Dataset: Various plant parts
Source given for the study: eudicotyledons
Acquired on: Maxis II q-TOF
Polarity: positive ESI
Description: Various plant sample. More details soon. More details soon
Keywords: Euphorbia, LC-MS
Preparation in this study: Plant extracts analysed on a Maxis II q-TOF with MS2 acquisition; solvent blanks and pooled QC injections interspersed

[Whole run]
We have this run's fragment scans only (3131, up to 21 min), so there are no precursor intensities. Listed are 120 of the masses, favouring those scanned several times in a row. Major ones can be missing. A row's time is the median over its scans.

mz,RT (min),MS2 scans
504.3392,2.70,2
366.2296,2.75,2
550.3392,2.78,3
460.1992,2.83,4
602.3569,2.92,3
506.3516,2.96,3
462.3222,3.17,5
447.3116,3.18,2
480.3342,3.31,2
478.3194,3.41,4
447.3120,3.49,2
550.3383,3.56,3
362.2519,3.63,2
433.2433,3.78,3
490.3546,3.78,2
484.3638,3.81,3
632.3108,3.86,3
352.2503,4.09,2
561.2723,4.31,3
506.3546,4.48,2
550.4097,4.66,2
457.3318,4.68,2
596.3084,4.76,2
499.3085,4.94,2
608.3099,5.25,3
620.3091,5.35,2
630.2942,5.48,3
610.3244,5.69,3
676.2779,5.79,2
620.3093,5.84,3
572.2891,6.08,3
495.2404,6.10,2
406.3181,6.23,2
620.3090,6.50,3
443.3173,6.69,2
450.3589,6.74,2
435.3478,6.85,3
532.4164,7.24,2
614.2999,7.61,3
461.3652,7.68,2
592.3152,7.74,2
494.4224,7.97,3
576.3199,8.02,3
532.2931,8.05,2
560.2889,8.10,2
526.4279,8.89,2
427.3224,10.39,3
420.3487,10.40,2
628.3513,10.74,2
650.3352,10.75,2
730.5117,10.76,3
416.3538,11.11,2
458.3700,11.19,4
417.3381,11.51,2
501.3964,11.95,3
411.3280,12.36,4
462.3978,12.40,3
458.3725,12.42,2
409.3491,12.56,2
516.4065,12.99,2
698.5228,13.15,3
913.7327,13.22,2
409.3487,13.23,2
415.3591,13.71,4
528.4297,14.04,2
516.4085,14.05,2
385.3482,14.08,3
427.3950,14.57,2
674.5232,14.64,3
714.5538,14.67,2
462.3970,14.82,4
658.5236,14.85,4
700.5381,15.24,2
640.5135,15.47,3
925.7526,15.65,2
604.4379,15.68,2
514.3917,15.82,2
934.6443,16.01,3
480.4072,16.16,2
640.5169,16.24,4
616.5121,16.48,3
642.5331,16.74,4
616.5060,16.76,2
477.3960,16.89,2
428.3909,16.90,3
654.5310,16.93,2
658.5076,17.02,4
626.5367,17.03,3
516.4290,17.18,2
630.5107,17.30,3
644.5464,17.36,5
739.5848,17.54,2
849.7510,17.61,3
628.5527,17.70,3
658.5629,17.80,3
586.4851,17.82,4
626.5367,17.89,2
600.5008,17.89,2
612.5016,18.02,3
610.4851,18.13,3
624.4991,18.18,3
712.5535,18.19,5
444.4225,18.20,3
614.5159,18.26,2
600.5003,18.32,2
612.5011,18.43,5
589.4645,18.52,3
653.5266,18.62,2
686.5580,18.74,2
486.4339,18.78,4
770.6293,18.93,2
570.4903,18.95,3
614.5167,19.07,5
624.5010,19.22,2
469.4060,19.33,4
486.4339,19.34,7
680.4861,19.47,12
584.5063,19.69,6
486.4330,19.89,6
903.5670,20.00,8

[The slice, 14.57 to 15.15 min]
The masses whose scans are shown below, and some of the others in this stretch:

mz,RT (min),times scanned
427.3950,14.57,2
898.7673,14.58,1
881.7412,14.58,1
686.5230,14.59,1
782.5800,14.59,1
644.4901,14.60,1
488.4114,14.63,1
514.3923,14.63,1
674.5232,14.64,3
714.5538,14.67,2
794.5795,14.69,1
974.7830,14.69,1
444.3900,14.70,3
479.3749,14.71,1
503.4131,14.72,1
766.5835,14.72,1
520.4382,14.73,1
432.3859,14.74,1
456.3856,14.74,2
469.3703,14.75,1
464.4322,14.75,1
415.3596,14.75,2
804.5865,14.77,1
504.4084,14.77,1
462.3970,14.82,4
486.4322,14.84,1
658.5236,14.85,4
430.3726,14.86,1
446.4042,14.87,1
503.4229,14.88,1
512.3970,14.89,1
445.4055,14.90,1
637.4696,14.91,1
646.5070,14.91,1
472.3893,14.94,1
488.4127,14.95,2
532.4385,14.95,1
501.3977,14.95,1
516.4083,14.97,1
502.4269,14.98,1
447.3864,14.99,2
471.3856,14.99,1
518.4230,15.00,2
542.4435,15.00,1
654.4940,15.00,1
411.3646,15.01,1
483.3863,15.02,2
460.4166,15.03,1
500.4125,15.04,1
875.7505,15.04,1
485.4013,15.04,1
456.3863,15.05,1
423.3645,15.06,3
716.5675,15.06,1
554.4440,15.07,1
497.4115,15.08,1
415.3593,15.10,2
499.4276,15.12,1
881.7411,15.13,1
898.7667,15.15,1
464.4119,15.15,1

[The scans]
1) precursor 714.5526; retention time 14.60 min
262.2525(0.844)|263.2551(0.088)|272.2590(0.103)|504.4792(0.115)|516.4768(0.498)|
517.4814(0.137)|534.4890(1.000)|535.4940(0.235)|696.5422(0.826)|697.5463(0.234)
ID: Likely formula C40H75NO9 ([M+H]+, ion C40H76NO9+). Class: Sphingolipids.
Peak formulas, by exact mass:
  262.2525: C18H32N+
  272.2590: C16H34NO2+
  504.4792: C33H62NO2+
  516.4768: C34H62NO2+
  534.4890: C34H64NO3+
  696.5422: C40H74NO8+ (H2O lost)

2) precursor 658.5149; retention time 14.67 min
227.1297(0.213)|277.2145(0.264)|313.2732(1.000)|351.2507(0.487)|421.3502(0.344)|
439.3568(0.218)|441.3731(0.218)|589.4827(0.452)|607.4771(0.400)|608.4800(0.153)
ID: No annotation.

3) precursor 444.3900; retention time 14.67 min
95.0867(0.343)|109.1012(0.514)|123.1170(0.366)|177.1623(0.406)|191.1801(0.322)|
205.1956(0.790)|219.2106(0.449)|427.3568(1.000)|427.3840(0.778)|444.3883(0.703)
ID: Fragments with one fitting formula: 109.1012 C8H13+.

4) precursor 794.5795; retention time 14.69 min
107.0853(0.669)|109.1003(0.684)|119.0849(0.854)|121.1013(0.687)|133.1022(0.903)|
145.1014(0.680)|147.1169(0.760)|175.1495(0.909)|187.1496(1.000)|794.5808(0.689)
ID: Fragments with one fitting formula: 147.1169 C11H15+, 145.1014 C11H13+, 119.0849 C9H11+, 109.1003 C8H13+, 107.0853 C8H11+.

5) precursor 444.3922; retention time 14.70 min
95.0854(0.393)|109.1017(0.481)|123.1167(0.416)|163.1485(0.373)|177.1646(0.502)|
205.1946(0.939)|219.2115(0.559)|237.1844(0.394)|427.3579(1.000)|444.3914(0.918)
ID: Ion formula probably C30H51O2+. What was isolated is the M+1 isotope of that ion.

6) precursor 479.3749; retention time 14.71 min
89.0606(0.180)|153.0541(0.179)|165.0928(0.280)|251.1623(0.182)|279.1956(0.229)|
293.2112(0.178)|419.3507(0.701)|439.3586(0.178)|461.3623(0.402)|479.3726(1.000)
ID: Likely formula C29H50O5 ([M+H]+, ion C29H51O5+).
Peak formulas, by exact mass:
  153.0541: C8H9O3+
  279.1956: C17H27O3+
  293.2112: C18H29O3+
  419.3507: C27H47O3+ (C2H4O2 lost)
  461.3623: C29H49O4+ (H2O lost)
  479.3726: precursor

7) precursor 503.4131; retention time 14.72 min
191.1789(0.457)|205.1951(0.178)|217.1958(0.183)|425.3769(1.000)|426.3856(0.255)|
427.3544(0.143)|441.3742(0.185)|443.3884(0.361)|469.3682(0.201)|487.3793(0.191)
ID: The ion is C32H55O4+.
Peak formulas, by exact mass:
  205.1951: C15H25+
  217.1958: C16H25+
  425.3769: C30H49O+ (C2H6O3 lost)
  426.3856: C30H50O+•
  427.3544: C29H47O2+ (C3H8O2 lost)
  441.3742: C30H49O2+ (C2H6O2 lost)
  443.3884: C30H51O2+ (C2H4O2 lost)
  469.3682: C31H49O3+
  487.3793: C31H51O4+ (CH4 lost)

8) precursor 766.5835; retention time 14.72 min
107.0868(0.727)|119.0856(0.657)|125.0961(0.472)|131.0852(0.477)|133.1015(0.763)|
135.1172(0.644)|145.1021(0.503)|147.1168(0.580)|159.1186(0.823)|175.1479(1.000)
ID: Fragments with one fitting formula: 147.1168 C11H15+, 145.1021 C11H13+, 131.0852 C10H11+, 119.0856 C9H11+.

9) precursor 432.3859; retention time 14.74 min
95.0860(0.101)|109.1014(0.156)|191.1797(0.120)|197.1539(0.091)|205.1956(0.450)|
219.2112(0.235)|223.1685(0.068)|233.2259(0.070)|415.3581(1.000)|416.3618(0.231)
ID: The ion is C28H50NO2+.
Peak formulas, by exact mass:
  95.0860: C7H11+
  109.1014: C8H13+
  197.1539: C12H21O2+
  205.1956: C15H25+
  219.2112: C16H27+
  223.1685: C14H23O2+
  233.2259: C17H29+
  415.3581: C28H47O2+ (NH3 lost)

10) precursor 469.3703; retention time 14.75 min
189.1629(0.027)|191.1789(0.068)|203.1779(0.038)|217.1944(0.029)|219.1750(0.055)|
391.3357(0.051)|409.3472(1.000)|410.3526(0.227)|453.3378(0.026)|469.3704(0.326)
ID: Likely formula C31H48O3 ([M+H]+, ion C31H49O3+).
Peak formulas, by exact mass:
  219.1750: C15H23O+
  391.3357: C29H43+ (C2H6O3 lost)
  409.3472: C29H45O+ (C2H4O2 lost)
  469.3704: precursor
Chance of each structure for C31H48O3 [M+H]+:
  CC(=O)OC1CCC2(C)C3CC(=O)C4=C(CCC5(C)CCC(C)C(C)C45)C3(C)CCC2C1(C)C, p=7%
  CC(=O)OC1CCC2(C)C(CCC3(C)C4CCC5(C)CC(=O)C(C(C)C)=C5C4CCC32)C1(C)C, p=6%
  Methyl oleanonate, COC(=O)C12CCC(C)(C)CC1C1=CCC3C4(C)CCC(=O)C(C)(C)C4CCC3(C)C1(C)CC2, p=6%
  not listed, p=81%

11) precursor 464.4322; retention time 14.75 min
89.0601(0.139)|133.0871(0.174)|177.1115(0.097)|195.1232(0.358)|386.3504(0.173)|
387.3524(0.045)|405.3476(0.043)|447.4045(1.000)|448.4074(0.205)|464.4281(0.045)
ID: Mass differences fit NH3 to 447.4045. Fragments with one fitting formula: 89.0601 C4H9O2+.

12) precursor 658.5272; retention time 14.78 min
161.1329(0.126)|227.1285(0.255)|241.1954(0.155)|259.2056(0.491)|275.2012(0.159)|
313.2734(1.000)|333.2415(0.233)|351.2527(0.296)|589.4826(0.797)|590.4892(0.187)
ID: Ranked ion formulas (unconfirmed): C37H72NO8+, score 0.63. Assuming C37H72NO8+: fragment formulas: 351.2527 C21H35O4+, 333.2415 C21H33O3+, 313.2734 C19H37O3+, 275.2012 C18H27O2+, 259.2056 C18H27O+, 241.1954 C18H25+, 227.1285 C12H19O4+.

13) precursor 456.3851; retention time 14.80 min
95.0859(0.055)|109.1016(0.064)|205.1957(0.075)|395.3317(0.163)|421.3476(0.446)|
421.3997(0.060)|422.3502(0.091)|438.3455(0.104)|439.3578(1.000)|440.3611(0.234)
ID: The ion is C30H50NO2+.
Peak formulas, by exact mass:
  95.0859: C7H11+
  109.1016: C8H13+
  205.1957: C15H25+
  395.3317: C28H43O+ (C2H7NO lost)
  421.3476: C30H45O+ (H2O + NH3 lost)
  439.3578: C30H47O2+ (NH3 lost)

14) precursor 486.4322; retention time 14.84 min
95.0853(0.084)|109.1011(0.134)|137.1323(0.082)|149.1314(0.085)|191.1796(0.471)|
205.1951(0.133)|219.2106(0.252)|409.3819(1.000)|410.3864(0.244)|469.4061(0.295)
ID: The ion is C32H56NO2+. Class: Prenol lipids.
Peak formulas, by exact mass:
  95.0853: C7H11+
  109.1011: C8H13+
  137.1323: C10H17+
  205.1951: C15H25+
  219.2106: C16H27+
  409.3819: C30H49+ (C2H7NO2 lost)
  469.4061: C32H53O2+ (NH3 lost)

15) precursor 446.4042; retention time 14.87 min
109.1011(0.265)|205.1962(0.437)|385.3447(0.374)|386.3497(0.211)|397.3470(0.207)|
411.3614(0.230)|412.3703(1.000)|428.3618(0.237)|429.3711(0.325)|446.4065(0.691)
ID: Fragments with one fitting formula: 109.1011 C8H13+.

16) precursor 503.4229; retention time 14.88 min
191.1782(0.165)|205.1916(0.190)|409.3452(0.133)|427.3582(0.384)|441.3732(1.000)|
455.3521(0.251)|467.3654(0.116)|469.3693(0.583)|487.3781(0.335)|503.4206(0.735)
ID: Ion formula probably C31H55N2O3+. Class: Prenol lipids.
Peak formulas, by exact mass:
  205.1916: C10H25N2O2+
  409.3452: C29H45O+
  427.3582: C29H47O2+ (C2H8N2O lost)
  441.3732: C30H49O2+ (CH6N2O lost)
  503.4206: precursor

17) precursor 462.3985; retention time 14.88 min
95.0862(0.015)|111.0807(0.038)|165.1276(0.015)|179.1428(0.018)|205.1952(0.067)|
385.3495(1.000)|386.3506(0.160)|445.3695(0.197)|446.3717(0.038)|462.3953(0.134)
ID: Ion formula probably C29H52NO3+. This scan alone may not settle the call.

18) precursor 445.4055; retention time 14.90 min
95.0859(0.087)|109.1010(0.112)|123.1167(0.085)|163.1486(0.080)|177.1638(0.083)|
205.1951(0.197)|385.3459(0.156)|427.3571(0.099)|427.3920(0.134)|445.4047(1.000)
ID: The ion is C30H53O2+.
Peak formulas, by exact mass:
  95.0859: C7H11+
  109.1010: C8H13+
  177.1638: C13H21+
  205.1951: C15H25+
  385.3459: C27H45O+ (C3H8O lost)
  427.3920: C30H51O+ (H2O lost)
  445.4047: precursor

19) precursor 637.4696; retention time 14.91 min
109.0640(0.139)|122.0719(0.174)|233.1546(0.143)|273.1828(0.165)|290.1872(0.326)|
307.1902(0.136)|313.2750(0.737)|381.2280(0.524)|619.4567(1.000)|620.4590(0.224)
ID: Likely formula C37H64O8 ([M+H]+, ion C37H65O8+).
Peak formulas, by exact mass:
  109.0640: C7H9O+
  122.0719: C8H10O+•
  233.1546: C15H21O2+
  290.1872: C18H26O3+•
  307.1902: C18H27O4+
  313.2750: C19H37O3+
  381.2280: C21H33O6+
  619.4567: C37H63O7+ (H2O lost)

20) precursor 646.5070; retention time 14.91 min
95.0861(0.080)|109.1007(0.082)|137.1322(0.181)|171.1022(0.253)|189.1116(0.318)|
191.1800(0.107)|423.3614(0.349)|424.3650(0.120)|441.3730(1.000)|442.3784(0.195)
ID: Ion formula probably C39H68NO6+.
Peak formulas, by exact mass:
  95.0861: C7H11+
  109.1007: C8H13+
  137.1322: C10H17+
  171.1022: C9H15O3+
  189.1116: C9H17O4+
  423.3614: C30H47O+
  441.3730: C30H49O2+

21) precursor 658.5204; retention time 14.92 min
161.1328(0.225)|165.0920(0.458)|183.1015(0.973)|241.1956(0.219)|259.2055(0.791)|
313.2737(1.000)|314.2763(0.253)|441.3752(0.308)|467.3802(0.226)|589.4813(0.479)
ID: Unassigned.

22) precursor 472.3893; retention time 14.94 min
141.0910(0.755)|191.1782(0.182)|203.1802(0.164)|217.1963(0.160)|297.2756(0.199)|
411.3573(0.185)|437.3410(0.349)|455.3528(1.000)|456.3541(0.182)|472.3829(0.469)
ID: Ion formula probably C31H51O3+. What was isolated is the M+1 isotope of that ion.

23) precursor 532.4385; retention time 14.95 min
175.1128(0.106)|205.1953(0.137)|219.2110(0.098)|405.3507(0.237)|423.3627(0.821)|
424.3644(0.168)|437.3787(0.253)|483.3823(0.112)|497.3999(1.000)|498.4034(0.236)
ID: The ion is C33H58NO4+.
Peak formulas, by exact mass:
  175.1128: C12H15O+
  205.1953: C15H25+
  219.2110: C16H27+
  405.3507: C30H45+
  423.3627: C30H47O+
  437.3787: C31H49O+
  483.3823: C32H51O3+
  497.3999: C33H53O3+ (H2O + NH3 lost)

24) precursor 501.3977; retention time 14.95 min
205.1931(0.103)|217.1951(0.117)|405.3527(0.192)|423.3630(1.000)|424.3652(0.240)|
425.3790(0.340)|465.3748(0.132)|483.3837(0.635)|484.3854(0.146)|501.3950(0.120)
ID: The ion is C32H53O4+. Class: Prenol lipids.
Peak formulas, by exact mass:
  217.1951: C16H25+
  405.3527: C30H45+
  423.3630: C30H47O+ (C2H6O3 lost)
  425.3790: C30H49O+ (C2H4O3 lost)
  465.3748: C32H49O2+ (2 H2O lost)
  483.3837: C32H51O3+ (H2O lost)
  501.3950: precursor

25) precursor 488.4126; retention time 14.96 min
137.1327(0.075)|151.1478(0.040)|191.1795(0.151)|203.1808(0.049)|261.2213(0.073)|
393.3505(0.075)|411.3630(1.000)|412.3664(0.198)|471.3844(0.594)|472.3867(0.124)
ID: Likely formula C31H50O3 ([M+NH4]+, ion C31H54NO3+).
Peak formulas, by exact mass:
  137.1327: C10H17+
  151.1478: C11H19+
  261.2213: C18H29O+
  393.3505: C29H45+
  411.3630: C29H47O+ (C2H7NO2 lost)
  471.3844: C31H51O3+ (NH3 lost)

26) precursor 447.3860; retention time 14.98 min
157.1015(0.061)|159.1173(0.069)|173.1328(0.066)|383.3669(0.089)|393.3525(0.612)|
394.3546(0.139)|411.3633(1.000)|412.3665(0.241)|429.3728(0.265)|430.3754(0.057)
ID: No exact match. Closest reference: cholestan-6-oxo-3,5-diol (LMST01010126), CC(C)CCCC(C)C1CCC2C3CC(=O)C4(O)CC(O)CCC4(C)C3CCC12C ([M+H]+ 419.3520), shifted by +28.0313 (+C2H4). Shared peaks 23, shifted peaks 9. Ion C29H51O3+, neutral C29H50O3. Treat the relationship as a lead only.
Peak formulas, by exact mass:
  157.1015: C12H13+
  159.1173: C12H15+
  173.1328: C13H17+
  383.3669: C28H47+ (CH2O2 + H2O lost)
  393.3525: C29H45+ (3 H2O lost)
  411.3633: C29H47O+ (2 H2O lost)
  429.3728: C29H49O2+ (H2O lost)

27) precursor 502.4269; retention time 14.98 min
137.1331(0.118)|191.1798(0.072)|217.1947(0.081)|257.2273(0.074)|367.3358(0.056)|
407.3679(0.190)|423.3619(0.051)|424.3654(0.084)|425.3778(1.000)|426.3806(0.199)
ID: Likely formula C32H52O3 ([M+NH4]+, ion C32H56NO3+). Class: Prenol lipids.
Peak formulas, by exact mass:
  137.1331: C10H17+
  217.1947: C16H25+
  257.2273: C19H29+
  367.3358: C27H43+
  407.3679: C30H47+
  423.3619: C30H47O+
  425.3778: C30H49O+ (C2H7NO2 lost)

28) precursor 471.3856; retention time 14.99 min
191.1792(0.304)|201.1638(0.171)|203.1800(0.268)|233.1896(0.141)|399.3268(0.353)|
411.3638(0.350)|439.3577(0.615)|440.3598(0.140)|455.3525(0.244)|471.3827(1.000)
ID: Elutes with scan 25, and the two masses fit one molecule, C31H50O3, as [M+NH4]+ there and [M+H]+ here. That would make the ion C31H51O3+.
Peak formulas, by exact mass:
  201.1638: C15H21+
  233.1896: C16H25O+
  399.3268: C27H43O2+ (C4H8O lost)
  411.3638: C29H47O+ (C2H4O2 lost)
  439.3577: C30H47O2+ (CH4O lost)
  455.3525: C30H47O3+ (CH4 lost)
  471.3827: precursor

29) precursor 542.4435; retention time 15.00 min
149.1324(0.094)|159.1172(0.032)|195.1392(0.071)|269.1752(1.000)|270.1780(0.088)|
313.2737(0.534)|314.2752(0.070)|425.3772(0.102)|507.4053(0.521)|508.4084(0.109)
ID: Ion formula probably C31H60NO6+.
Peak formulas, by exact mass:
  269.1752: C15H25O4+
  313.2737: C19H37O3+
  425.3772: C30H49O+
  507.4053: C31H55O5+ (H2O + NH3 lost)

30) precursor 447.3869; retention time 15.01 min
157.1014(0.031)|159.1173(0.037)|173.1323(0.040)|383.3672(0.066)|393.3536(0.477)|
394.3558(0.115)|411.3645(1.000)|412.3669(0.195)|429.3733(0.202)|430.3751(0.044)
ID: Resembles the [M+H]+ spectrum of cholestan-6-oxo-3,5-diol (LMST01010126) (CC(C)CCCC(C)C1CCC2C3CC(=O)C4(O)CC(O)CCC4(C)C3CCC12C, m/z 419.3520); the precursor differs by +C2H4. 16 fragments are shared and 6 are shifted. Likely C29H50O3, observed as [M+H]+. Treat the relationship as a lead only.
Peak formulas, by exact mass:
  157.1014: C12H13+
  159.1173: C12H15+
  173.1323: C13H17+
  383.3672: C28H47+ (CH2O2 + H2O lost)
  393.3536: C29H45+ (3 H2O lost)
  411.3645: C29H47O+ (2 H2O lost)
  429.3733: C29H49O2+ (H2O lost)

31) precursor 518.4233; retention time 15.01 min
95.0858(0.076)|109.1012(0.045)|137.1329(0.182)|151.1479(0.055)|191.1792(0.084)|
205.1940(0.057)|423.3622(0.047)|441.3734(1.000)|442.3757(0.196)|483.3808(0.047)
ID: The ion is C32H56NO4+. Class: Prenol lipids.
Peak formulas, by exact mass:
  95.0858: C7H11+
  109.1012: C8H13+
  137.1329: C10H17+
  151.1479: C11H19+
  205.1940: C15H25+
  423.3622: C30H47O+
  441.3734: C30H49O2+ (C2H7NO2 lost)
  483.3808: C32H51O3+ (H2O + NH3 lost)

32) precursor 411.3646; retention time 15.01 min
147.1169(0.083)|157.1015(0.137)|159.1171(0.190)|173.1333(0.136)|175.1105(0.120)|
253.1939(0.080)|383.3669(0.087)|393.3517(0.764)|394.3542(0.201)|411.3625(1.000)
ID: The ion is C29H47O+. Class: Steroids and steroid derivatives.
Peak formulas, by exact mass:
  147.1169: C11H15+
  157.1015: C12H13+
  159.1171: C12H15+
  173.1333: C13H17+
  253.1939: C19H25+
  383.3669: C28H47+ (CO lost)
  393.3517: C29H45+ (H2O lost)
  411.3625: precursor

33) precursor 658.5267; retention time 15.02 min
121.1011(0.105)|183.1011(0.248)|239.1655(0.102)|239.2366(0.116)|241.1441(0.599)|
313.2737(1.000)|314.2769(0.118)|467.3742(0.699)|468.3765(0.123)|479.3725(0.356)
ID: Likely formula C37H68O8 ([M+NH4]+, ion C37H72NO8+).
Peak formulas, by exact mass:
  183.1011: C10H15O3+
  239.1655: C14H23O3+
  239.2366: C16H31O+
  241.1441: C13H21O4+
  313.2737: C19H37O3+
  467.3742: C28H51O5+

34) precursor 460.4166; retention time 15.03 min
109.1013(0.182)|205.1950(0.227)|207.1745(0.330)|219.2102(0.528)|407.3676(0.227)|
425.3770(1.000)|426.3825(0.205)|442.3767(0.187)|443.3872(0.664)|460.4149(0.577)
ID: The ion is C30H54NO2+.
Peak formulas, by exact mass:
  109.1013: C8H13+
  205.1950: C15H25+
  207.1745: C14H23O+
  219.2102: C16H27+
  407.3676: C30H47+ (2 H2O + NH3 lost)
  425.3770: C30H49O+ (H2O + NH3 lost)
  443.3872: C30H51O2+ (NH3 lost)
  460.4149: precursor

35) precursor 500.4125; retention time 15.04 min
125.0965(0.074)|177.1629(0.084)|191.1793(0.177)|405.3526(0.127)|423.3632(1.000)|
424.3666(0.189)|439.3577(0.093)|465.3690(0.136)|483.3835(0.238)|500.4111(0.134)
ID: Likely formula C32H50O3 ([M+NH4]+, ion C32H54NO3+).
Peak formulas, by exact mass:
  125.0965: C8H13O+
  177.1629: C13H21+
  405.3526: C30H45+
  423.3632: C30H47O+ (C2H7NO2 lost)
  439.3577: C30H47O2+ (C2H7NO lost)
  483.3835: C32H51O3+ (NH3 lost)
  500.4111: precursor

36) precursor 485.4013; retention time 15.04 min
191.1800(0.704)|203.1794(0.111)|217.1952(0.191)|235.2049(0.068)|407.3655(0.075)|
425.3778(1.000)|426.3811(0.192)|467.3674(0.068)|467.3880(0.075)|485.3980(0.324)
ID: Likely formula C32H52O3 ([M+H]+, ion C32H53O3+). Class: Prenol lipids.
Peak formulas, by exact mass:
  217.1952: C16H25+
  235.2049: C16H27O+
  407.3655: C30H47+ (C2H6O3 lost)
  425.3778: C30H49O+ (C2H4O2 lost)
  467.3880: C32H51O2+ (H2O lost)
  485.3980: precursor

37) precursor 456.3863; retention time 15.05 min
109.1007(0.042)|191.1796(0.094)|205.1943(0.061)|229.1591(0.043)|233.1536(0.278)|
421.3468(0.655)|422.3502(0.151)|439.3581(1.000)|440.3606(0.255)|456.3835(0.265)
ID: The ion is C30H50NO2+.
Peak formulas, by exact mass:
  109.1007: C8H13+
  205.1943: C15H25+
  229.1591: C16H21O+
  233.1536: C15H21O2+
  421.3468: C30H45O+ (H2O + NH3 lost)
  439.3581: C30H47O2+ (NH3 lost)
  456.3835: precursor

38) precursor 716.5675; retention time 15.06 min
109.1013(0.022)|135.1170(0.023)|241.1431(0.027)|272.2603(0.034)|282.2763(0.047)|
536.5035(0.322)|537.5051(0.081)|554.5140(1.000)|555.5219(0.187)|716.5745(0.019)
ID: Lipid HexCer 34:0;O4 (C40H79NO10, [M+H-H2O]+); chains and positions are not fixed.
Peak formulas, by exact mass:
  536.5035: C34H66NO3+
  554.5140: C34H68NO4+
  716.5745: precursor

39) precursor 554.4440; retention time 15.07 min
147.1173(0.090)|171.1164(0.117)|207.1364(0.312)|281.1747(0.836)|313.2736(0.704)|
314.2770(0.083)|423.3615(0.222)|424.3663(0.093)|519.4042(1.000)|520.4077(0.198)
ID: Ion formula probably C32H60NO6+.
Peak formulas, by exact mass:
  147.1173: C11H15+
  171.1164: C13H15+
  281.1747: C16H25O4+
  313.2736: C19H37O3+
  423.3615: C30H47O+
  519.4042: C32H55O5+ (H2O + NH3 lost)

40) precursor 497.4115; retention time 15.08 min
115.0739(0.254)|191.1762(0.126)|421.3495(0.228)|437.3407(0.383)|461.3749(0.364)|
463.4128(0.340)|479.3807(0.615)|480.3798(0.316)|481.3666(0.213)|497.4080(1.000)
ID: Ion formula probably C32H53N2O2+. This ion alone may not settle the call.

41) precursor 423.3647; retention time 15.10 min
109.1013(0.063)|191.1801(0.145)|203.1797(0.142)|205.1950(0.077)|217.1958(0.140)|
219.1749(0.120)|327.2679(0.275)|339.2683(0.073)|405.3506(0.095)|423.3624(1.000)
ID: Ion formula probably C30H47O+.
Peak formulas, by exact mass:
  109.1013: C8H13+
  205.1950: C15H25+
  217.1958: C16H25+
  219.1749: C15H23O+
  327.2679: C23H35O+ (C7H12 lost)
  339.2683: C24H35O+ (C6H12 lost)
  405.3506: C30H45+ (H2O lost)
  423.3624: precursor

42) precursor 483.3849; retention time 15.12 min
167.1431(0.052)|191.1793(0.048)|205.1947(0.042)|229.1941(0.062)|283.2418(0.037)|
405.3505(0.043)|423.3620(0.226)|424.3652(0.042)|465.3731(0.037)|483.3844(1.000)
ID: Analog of methyl betulonate (C=C(C)C1CCC2(C(=O)OC)CCC3(C)C(CCC4C5(C)CCC(=O)C(C)(C)C5CCC43C)C12); mass difference +14.0157, +CH2. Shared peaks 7, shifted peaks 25. Formula C32H50O3, [M+H]+. The scaffold is a hypothesis.
Peak formulas, by exact mass:
  205.1947: C15H25+
  229.1941: C17H25+
  283.2418: C21H31+
  405.3505: C30H45+ (C2H6O3 lost)
  423.3620: C30H47O+ (C2H4O2 lost)
  465.3731: C32H49O2+ (H2O lost)
  483.3844: precursor

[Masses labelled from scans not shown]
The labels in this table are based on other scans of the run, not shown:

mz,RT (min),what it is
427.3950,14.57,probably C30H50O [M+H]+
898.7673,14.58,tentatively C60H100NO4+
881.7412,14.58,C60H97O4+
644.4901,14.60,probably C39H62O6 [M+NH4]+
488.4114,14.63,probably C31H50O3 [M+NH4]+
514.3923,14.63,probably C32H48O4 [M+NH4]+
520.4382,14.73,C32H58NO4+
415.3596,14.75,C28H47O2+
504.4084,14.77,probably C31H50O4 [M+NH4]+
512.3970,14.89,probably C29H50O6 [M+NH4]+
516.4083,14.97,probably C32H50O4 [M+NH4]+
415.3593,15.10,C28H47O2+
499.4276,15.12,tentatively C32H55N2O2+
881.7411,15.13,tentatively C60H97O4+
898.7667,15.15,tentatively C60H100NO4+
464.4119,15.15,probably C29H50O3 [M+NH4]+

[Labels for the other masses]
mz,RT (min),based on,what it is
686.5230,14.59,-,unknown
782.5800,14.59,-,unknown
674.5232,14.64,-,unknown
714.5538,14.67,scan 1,probably C40H75NO9 [M+H]+
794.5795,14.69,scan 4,unknown
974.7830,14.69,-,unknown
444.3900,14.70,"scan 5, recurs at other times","perhaps an isotope peak of C30H51O2+ (perhaps background, or a peak's tail)"
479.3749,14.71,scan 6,probably C29H50O5 [M+H]+
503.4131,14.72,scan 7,C32H55O4+
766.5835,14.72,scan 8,unknown
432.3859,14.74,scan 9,C28H50NO2+
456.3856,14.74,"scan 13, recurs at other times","C30H50NO2+ (perhaps background, or a peak's tail)"
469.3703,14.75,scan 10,probably C31H48O3 [M+H]+
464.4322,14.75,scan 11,unknown
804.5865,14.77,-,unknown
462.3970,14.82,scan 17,tentatively C29H52NO3+
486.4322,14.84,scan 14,C32H56NO2+
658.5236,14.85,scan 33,probably C37H68O8 [M+NH4]+
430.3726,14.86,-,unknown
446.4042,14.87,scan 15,unknown
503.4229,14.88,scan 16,tentatively C31H55N2O3+
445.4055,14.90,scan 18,C30H53O2+
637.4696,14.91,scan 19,probably C37H64O8 [M+H]+
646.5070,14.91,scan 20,tentatively C39H68NO6+
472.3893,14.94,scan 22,perhaps an isotope peak of C31H51O3+
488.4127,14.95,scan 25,probably C31H50O3 [M+NH4]+
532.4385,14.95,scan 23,C33H58NO4+
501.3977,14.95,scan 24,C32H53O4+
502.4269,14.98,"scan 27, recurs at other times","probably C32H52O3 [M+NH4]+ (perhaps background, or a peak's tail)"
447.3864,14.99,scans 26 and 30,probably C29H50O3 [M+H]+
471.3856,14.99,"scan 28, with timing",probably [M+H]+ of the molecule that gives 488.4127 (C31H50O3)
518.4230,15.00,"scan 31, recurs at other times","C32H56NO4+ (perhaps background, or a peak's tail)"
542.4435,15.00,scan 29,tentatively C31H60NO6+
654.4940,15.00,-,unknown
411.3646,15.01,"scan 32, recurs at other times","C29H47O+ (perhaps background, or a peak's tail)"
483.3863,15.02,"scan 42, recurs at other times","probably C32H50O3 [M+H]+ (perhaps background, or a peak's tail)"
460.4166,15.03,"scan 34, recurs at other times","C30H54NO2+ (perhaps background, or a peak's tail)"
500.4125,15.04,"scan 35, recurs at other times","probably C32H50O3 [M+NH4]+ (perhaps background, or a peak's tail)"
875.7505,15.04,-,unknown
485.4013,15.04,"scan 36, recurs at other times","probably C32H52O3 [M+H]+ (perhaps background, or a peak's tail)"
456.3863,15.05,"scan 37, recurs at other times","C30H50NO2+ (perhaps background, or a peak's tail)"
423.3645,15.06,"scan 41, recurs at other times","tentatively C30H47O+ (perhaps background, or a peak's tail)"
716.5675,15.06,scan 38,"HexCer 34:0;O4, C40H79NO10 [M+H-H2O]+"
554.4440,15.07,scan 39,tentatively C32H60NO6+
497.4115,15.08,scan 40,tentatively C32H53N2O2+

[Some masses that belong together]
- At 14.95 min, 2 masses probably come from one molecule, C31H50O3: 488.4127 [M+NH4]+ and 471.3856 [M+H]+.